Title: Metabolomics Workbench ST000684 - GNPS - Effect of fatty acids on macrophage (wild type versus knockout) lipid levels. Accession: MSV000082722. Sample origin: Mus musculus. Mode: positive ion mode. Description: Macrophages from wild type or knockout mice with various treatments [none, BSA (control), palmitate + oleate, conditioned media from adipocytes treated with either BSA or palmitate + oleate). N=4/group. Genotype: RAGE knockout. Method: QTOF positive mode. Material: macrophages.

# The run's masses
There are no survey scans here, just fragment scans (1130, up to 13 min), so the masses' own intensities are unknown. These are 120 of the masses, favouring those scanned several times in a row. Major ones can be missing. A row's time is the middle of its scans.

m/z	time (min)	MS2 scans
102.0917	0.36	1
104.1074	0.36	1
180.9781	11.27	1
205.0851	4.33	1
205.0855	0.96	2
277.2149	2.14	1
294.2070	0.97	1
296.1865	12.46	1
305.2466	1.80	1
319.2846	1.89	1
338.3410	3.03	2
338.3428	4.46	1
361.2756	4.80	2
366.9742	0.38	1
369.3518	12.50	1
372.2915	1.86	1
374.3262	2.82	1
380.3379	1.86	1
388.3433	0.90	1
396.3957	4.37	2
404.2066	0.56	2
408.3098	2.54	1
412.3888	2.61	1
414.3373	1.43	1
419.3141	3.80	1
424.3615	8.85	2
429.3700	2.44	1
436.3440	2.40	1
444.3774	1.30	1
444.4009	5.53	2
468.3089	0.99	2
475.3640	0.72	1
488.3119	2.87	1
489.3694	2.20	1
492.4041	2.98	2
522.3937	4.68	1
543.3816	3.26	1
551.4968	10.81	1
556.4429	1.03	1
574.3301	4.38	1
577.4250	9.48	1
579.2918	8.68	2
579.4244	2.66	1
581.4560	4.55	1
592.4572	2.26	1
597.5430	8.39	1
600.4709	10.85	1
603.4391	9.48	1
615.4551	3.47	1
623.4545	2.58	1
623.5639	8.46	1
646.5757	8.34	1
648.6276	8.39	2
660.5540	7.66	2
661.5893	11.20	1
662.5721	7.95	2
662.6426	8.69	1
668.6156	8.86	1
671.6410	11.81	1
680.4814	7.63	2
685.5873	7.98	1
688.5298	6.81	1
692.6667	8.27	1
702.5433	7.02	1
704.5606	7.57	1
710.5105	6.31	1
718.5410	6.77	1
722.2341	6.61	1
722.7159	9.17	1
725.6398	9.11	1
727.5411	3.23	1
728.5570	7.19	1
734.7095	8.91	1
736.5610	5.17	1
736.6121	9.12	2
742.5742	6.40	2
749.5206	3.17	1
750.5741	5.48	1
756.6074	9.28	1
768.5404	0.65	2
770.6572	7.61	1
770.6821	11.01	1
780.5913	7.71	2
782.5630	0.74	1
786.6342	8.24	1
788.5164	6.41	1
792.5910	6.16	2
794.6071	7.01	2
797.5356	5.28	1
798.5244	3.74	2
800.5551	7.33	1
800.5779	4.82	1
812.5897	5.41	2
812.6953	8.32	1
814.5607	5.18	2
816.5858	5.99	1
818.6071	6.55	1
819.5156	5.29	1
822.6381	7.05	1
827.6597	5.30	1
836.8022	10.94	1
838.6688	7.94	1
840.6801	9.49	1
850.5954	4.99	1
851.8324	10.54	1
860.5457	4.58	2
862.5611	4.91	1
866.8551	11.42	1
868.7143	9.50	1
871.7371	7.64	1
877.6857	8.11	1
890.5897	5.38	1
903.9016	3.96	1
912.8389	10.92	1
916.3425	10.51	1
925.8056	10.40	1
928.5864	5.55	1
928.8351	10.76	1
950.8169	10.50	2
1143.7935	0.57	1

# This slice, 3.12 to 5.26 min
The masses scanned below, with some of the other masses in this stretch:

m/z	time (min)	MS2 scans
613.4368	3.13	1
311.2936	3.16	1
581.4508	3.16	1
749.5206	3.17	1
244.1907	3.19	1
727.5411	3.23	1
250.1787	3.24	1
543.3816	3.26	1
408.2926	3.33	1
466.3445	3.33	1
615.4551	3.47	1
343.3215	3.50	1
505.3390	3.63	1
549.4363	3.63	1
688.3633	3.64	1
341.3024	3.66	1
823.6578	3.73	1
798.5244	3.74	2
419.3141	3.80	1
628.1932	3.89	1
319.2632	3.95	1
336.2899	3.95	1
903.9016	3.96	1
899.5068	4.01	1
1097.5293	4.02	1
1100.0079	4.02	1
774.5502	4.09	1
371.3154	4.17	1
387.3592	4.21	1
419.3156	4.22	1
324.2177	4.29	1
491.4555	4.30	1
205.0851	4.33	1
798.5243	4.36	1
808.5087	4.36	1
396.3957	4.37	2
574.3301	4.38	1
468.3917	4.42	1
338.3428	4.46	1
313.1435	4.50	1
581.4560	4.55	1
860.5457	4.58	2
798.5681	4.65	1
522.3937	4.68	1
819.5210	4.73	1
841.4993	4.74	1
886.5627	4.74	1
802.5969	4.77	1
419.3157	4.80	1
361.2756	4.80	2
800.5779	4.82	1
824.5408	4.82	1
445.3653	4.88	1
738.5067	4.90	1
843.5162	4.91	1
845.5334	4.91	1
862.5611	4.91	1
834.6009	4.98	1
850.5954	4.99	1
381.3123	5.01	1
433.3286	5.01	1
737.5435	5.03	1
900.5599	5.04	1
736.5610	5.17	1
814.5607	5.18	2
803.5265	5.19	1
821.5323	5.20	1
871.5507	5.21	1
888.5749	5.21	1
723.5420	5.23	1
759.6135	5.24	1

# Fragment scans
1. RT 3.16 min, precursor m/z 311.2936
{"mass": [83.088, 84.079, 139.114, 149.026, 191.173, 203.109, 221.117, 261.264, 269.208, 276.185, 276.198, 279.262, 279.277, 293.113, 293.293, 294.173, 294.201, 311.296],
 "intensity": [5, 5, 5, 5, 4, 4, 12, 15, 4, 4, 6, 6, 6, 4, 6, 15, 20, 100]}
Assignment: Not annotated.

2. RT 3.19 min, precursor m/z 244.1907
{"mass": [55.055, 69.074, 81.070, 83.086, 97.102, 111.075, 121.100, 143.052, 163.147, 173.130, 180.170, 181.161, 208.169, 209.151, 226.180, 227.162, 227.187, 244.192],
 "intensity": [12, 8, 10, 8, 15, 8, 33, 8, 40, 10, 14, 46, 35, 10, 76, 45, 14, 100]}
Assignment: C13H26NO3+; most likely C13H25NO3 as [M+H]+. No structure assigned. A better scan would help confirm this. (p = 0.77).
Annotated peaks: m/z 244.192 C13H26NO3+ (precursor); m/z 226.180 C13H24NO2+ (H2O lost); m/z 208.169 C13H22NO+ (2 H2O lost); m/z 121.100 C9H13+; m/z 97.102 C7H13+; m/z 83.086 C6H11+; m/z 81.070 C6H9+; m/z 55.055 C4H7+
Chance of each structure for C13H25NO3 [M+H]+: N-Undecanoylglycine, CCCCCCCCCCC(=O)NCC(=O)O, p=0.33; something else, p=0.67

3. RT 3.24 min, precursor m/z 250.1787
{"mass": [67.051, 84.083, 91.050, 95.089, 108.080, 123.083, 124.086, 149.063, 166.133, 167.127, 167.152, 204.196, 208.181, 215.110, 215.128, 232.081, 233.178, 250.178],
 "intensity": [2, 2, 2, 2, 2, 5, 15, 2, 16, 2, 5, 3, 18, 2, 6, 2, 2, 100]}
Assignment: Tentatively 13-aminotridec-8-enoic acid, NCCCCC=CCCCCCCC(=O)O or a related isomer (C13H25NO2, [M+Na]+). Another ion of the same compound would help confirm this. (p = 0.64).
Annotated peaks: m/z 250.178 C13H25NNaO2+ (precursor); m/z 108.080 C7H10N+

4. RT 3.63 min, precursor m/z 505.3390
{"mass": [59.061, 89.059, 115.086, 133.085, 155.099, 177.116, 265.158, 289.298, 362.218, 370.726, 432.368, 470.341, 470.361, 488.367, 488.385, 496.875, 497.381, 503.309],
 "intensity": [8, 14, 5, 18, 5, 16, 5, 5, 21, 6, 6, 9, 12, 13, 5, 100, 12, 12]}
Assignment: Low-mass fragments fit 115.086 C5H11N2O+, 89.059 C4H9O2+, 59.061 C2H7N2+.

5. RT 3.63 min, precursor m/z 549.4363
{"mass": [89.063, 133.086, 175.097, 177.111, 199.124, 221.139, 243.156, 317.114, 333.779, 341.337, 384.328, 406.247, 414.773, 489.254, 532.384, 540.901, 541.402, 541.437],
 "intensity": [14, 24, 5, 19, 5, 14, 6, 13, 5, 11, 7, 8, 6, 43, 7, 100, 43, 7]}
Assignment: Tentative composition C30H61O8+.

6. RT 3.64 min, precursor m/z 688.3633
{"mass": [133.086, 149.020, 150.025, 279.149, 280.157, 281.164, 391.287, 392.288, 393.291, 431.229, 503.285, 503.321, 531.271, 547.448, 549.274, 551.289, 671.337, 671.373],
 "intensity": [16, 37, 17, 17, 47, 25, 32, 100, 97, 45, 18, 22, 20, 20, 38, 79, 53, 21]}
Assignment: Losses from the precursor: NH3 to 671.337.

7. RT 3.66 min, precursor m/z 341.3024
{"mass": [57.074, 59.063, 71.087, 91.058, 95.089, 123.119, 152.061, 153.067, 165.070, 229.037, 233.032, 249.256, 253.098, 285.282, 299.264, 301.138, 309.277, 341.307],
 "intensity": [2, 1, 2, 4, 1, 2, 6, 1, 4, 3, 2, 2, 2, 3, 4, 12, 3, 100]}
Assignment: Tentative composition C21H41O3+. A better scan would help confirm this.

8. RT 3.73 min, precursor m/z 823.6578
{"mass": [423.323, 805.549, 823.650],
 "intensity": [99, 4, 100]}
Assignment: Tentative composition C54H88NaO4+. A better scan would help confirm this. (p = 0.80)

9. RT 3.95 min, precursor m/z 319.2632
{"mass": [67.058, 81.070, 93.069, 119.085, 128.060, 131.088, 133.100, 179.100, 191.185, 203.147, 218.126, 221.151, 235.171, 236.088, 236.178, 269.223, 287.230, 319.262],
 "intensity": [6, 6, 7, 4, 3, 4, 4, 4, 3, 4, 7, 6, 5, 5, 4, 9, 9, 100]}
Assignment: Tentative composition C21H35O2+.

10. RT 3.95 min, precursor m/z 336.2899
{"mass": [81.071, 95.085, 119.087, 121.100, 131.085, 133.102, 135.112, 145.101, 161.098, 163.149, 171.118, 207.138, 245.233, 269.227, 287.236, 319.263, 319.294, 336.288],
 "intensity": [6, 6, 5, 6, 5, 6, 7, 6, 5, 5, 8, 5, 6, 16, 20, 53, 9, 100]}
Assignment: Probably FA 20:4 methyl ester, C21H34O2, as [M+NH4]+. (p = 0.77).
Annotated peaks: m/z 336.288 C21H38NO2+ (precursor); m/z 319.263 C21H35O2+ (NH3 lost); m/z 287.236 C20H31O+; m/z 269.227 C20H29+; m/z 207.138 C13H19O2+; m/z 163.149 C12H19+; m/z 145.101 C11H13+; m/z 133.102 C10H13+; m/z 131.085 C10H11+; m/z 121.100 C9H13+; m/z 119.087 C9H11+; m/z 95.085 C7H11+

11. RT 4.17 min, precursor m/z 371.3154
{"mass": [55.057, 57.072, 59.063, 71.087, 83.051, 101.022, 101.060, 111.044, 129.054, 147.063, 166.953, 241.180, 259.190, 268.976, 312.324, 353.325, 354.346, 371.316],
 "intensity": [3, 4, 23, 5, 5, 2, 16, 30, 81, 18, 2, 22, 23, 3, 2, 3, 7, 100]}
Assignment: Tentative composition C22H43O4+. The call may need more than this one scan. (p = 0.68).
Annotated peaks: m/z 371.316 C22H43O4+ (precursor); m/z 259.190 C14H27O4+; m/z 241.180 C14H25O3+; m/z 129.054 C6H9O3+; m/z 111.044 C6H7O2+; m/z 101.060 C5H9O2+
Chance of each structure for C22H42O4 [M+H]+: Di(2-ethylhexyl) adipate, CCCCC(CC)COC(=O)CCCCC(=O)OCC(CC)CCCC, p=0.39; Dioctyl adipate, CCCCCCCCOC(=O)CCCCC(=O)OCCCCCCCC, p=0.07; something else, p=0.54

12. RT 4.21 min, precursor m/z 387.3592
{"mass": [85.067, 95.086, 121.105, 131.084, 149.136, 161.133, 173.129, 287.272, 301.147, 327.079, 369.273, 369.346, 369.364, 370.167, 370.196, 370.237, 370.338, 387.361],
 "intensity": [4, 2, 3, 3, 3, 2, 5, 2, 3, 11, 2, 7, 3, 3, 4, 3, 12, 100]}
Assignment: Tentative composition C27H47O+. A better scan would help confirm this.

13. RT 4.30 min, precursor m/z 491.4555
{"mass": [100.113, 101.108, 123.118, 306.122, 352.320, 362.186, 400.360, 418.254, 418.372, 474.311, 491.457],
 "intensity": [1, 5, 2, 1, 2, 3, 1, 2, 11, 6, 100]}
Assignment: Low-mass fragments fit 123.118 C9H15+, 101.108 C5H13N2+, 100.113 C6H14N+.

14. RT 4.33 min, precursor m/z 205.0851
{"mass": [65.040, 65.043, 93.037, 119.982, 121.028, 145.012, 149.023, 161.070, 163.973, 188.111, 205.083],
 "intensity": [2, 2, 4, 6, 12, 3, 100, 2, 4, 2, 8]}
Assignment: Tentatively Monobutyl phthalate, CCCCOC(=O)c1ccccc1C(=O)O (C12H14O4, [M+H-H2O]+). A better scan would help confirm this. (p = 0.67).
Annotated peaks: m/z 149.023 C8H5O3+ (C4H8 lost); m/z 121.028 C7H5O2+ (C5H8O lost)
Chance of each structure for C12H14O4 [M+H-H2O]+: Monobutyl phthalate, CCCCOC(=O)c1ccccc1C(=O)O, p=0.67; something else, p=0.33

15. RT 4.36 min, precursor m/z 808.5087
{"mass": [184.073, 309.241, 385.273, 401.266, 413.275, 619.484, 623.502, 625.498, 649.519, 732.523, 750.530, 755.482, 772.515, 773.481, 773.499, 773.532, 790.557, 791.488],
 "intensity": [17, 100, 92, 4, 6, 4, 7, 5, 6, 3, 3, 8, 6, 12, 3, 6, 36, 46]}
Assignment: Tentative composition C44H75NO10P+.
Annotated peaks: m/z 791.488 C44H72O10P+ (NH3 lost); m/z 773.481 C44H70O9P+ (H2O + NH3 lost); m/z 755.482 C41H72O10P+ (C3H3N lost); m/z 649.519 C43H69O4+; m/z 625.498 C37H70O5P+; m/z 309.241 C19H33O3+; m/z 184.073 C5H15NO4P+

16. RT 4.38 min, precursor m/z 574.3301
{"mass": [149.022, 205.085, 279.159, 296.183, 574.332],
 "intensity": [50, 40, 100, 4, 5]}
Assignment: Candidate ion formulas, none certain: C32H49NO6P+, score 0.19.

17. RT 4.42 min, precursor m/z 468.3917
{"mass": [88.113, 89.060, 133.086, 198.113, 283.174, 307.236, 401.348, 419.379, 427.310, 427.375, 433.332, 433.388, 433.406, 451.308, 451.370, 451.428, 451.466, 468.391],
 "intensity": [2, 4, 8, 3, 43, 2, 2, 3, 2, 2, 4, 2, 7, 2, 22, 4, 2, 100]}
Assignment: Tentative composition C24H54NO7+. (p = 0.59).
Annotated peaks: m/z 468.391 C24H54NO7+ (precursor); m/z 283.174 C12H27O7+; m/z 198.113 C10H16NO3+
Chance of each structure for C24H50O7 [M+NH4]+: Hexaethylene glycol monododecyl ether, CCCCCCCCCCCCOCCOCCOCCOCCOCCOCCO, p=0.44; something else, p=0.56

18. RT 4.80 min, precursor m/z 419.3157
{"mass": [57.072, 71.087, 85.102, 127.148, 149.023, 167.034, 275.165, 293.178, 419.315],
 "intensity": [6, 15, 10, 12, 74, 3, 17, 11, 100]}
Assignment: Likely Diisononyl phthalate, CC(C)CCCCCCOC(=O)c1ccccc1C(=O)OCCCCCCC(C)C or a close isomer (C26H42O4, [M+H]+). (p = 0.76).
Annotated peaks: m/z 419.315 C26H43O4+ (precursor); m/z 275.165 C17H23O3+; m/z 149.023 C8H5O3+; m/z 127.148 C9H19+; m/z 85.102 C6H13+

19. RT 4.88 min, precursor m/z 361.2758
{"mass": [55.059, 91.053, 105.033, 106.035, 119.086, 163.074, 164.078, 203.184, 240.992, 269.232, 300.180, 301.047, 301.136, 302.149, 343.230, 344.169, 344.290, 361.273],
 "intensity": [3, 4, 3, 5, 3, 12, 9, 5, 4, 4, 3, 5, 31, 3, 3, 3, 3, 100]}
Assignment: Tentative composition C23H37O3+.

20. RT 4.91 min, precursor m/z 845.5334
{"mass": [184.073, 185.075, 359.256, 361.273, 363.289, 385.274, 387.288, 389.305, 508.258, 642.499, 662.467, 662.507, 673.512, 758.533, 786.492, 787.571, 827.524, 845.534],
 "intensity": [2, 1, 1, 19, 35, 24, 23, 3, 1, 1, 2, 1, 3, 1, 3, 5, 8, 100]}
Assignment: Tentative composition C48H78O10P+.
Annotated peaks: m/z 845.534 C48H78O10P+ (precursor); m/z 827.524 C48H76O9P+ (H2O lost); m/z 389.305 C25H41O3+; m/z 387.288 C25H39O3+; m/z 363.289 C23H39O3+; m/z 361.273 C23H37O3+

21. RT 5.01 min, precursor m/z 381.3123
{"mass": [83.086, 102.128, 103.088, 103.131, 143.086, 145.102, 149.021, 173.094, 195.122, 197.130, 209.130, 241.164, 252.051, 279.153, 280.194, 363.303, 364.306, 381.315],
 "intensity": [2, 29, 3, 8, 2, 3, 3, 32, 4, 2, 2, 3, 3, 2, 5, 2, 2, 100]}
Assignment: Low-mass fragments fit 145.102 C11H13+, 143.086 C11H11+, 102.128 C6H16N+, 83.086 C6H11+.

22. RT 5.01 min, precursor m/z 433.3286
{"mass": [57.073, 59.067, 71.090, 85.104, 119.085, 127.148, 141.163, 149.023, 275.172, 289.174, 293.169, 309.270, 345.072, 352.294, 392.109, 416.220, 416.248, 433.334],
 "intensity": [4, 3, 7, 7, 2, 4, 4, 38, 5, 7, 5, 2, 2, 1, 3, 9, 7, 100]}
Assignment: The ion is C27H45O4+. A better scan would help confirm this.

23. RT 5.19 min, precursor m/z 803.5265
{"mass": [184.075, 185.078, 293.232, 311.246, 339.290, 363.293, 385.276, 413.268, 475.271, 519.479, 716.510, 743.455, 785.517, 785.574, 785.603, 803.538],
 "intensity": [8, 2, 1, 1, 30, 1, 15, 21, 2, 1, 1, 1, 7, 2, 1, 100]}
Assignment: Tentative composition C46H76O9P+. Another ion of the same compound would help confirm this. (p = 0.52).
Annotated peaks: m/z 785.517 C46H74O8P+ (H2O lost); m/z 385.276 C25H37O3+; m/z 339.290 C21H39O3+

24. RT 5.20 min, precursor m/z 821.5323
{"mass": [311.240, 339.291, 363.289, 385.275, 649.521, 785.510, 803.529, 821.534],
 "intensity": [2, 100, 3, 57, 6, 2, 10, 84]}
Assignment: Tentative composition C46H78O10P+.
Annotated peaks: m/z 821.534 C46H78O10P+ (precursor); m/z 803.529 C46H76O9P+ (H2O lost); m/z 385.275 C25H37O3+; m/z 339.291 C21H39O3+

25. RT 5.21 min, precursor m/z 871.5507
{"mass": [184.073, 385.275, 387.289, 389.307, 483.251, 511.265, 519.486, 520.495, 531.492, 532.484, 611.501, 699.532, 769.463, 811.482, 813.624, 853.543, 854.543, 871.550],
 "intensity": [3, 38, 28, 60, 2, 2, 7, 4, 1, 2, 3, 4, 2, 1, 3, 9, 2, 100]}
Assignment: Tentative composition C50H80O10P+.
Annotated peaks: m/z 871.550 C50H80O10P+ (precursor); m/z 853.543 C50H78O9P+ (H2O lost); m/z 389.307 C25H41O3+; m/z 387.289 C25H39O3+; m/z 385.275 C25H37O3+

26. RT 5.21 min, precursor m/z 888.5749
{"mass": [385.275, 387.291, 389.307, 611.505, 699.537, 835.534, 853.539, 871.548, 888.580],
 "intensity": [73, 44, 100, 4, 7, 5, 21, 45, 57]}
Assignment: Tentative composition C50H83NO10P+.
Annotated peaks: m/z 888.580 C50H83NO10P+ (precursor); m/z 871.548 C50H80O10P+ (NH3 lost); m/z 853.539 C50H78O9P+ (H2O + NH3 lost); m/z 389.307 C25H41O3+; m/z 387.291 C25H39O3+; m/z 385.275 C25H37O3+

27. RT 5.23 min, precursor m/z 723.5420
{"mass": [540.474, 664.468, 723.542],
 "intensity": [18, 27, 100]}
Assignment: A weak lead: SM 34:2;O2, C39H77N2O6P, [M+Na]+. (p = 0.55).
Annotated peaks: m/z 723.542 C39H77N2NaO6P+ (precursor); m/z 664.468 C36H68NNaO6P+ (C3H9N lost)

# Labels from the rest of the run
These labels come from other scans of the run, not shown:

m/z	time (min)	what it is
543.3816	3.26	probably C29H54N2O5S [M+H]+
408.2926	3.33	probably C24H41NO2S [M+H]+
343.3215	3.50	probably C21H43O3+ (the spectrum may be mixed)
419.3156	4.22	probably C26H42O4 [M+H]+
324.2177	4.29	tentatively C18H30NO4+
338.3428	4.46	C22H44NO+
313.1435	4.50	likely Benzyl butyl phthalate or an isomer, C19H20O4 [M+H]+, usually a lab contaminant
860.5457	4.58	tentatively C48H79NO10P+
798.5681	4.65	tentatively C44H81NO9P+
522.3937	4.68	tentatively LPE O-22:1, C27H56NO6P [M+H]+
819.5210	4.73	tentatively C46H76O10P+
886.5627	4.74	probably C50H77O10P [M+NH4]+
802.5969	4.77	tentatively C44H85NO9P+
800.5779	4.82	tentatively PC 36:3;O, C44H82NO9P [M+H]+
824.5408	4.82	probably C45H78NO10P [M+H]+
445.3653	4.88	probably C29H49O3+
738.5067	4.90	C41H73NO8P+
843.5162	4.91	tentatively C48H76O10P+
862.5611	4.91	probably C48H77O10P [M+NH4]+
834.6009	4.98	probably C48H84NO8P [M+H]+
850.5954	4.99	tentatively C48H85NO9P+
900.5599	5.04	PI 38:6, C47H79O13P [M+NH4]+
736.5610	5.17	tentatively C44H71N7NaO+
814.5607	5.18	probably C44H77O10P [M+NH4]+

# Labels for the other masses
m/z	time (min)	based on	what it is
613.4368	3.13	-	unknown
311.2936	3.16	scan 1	unknown
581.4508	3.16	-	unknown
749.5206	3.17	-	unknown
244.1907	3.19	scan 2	probably C13H25NO3 [M+H]+
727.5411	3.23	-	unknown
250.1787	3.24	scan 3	tentatively 13-aminotridec-8-enoic acid or an isomer, C13H25NO2 [M+Na]+
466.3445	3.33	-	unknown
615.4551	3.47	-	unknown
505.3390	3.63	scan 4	unknown
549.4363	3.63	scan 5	tentatively C30H61O8+
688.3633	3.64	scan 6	unknown
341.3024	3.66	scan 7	tentatively C21H41O3+
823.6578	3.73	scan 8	tentatively C54H88NaO4+
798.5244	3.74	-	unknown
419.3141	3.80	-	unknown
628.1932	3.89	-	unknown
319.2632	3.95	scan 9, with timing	probably [M+H]+ of the molecule that gives 336.2899 (likely FA 20:4 methyl ester)
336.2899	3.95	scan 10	likely FA 20:4 methyl ester, C21H34O2 [M+NH4]+
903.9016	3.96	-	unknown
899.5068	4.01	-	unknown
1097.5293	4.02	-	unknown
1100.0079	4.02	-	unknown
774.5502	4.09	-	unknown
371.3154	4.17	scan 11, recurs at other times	tentatively C22H43O4+ (perhaps background, or a peak's tail)
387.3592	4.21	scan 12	tentatively C27H47O+
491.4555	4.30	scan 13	unknown
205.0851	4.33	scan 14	tentatively Monobutyl phthalate, C12H14O4 [M+H-H2O]+, usually a lab contaminant
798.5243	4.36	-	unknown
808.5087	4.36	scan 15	tentatively C44H75NO10P+
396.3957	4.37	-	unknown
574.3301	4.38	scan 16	unknown
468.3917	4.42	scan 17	tentatively C24H54NO7+
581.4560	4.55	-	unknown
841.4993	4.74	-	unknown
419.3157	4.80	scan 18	likely Diisononyl phthalate or an isomer, C26H42O4 [M+H]+, usually a lab contaminant
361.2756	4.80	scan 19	tentatively C23H37O3+
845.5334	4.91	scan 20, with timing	probably [M+H]+ of the molecule that gives 862.5611 (C48H77O10P)
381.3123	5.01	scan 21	unknown
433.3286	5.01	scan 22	probably C27H45O4+
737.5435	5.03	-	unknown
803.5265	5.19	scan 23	tentatively C46H76O9P+
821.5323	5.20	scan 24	tentatively C46H78O10P+
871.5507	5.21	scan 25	tentatively C50H80O10P+
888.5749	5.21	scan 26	tentatively C50H83NO10P+
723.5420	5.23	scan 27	tentatively SM 34:2;O2, C39H77N2O6P [M+Na]+
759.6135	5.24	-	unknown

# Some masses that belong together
- At 3.95 min, 2 masses probably come from one molecule, likely FA 20:4 methyl ester (C21H34O2): 336.2899 [M+NH4]+ and 319.2632 [M+H]+.
- At 4.91 min, 2 masses probably come from one molecule, C48H77O10P: 862.5611 [M+NH4]+ and 845.5334 [M+H]+.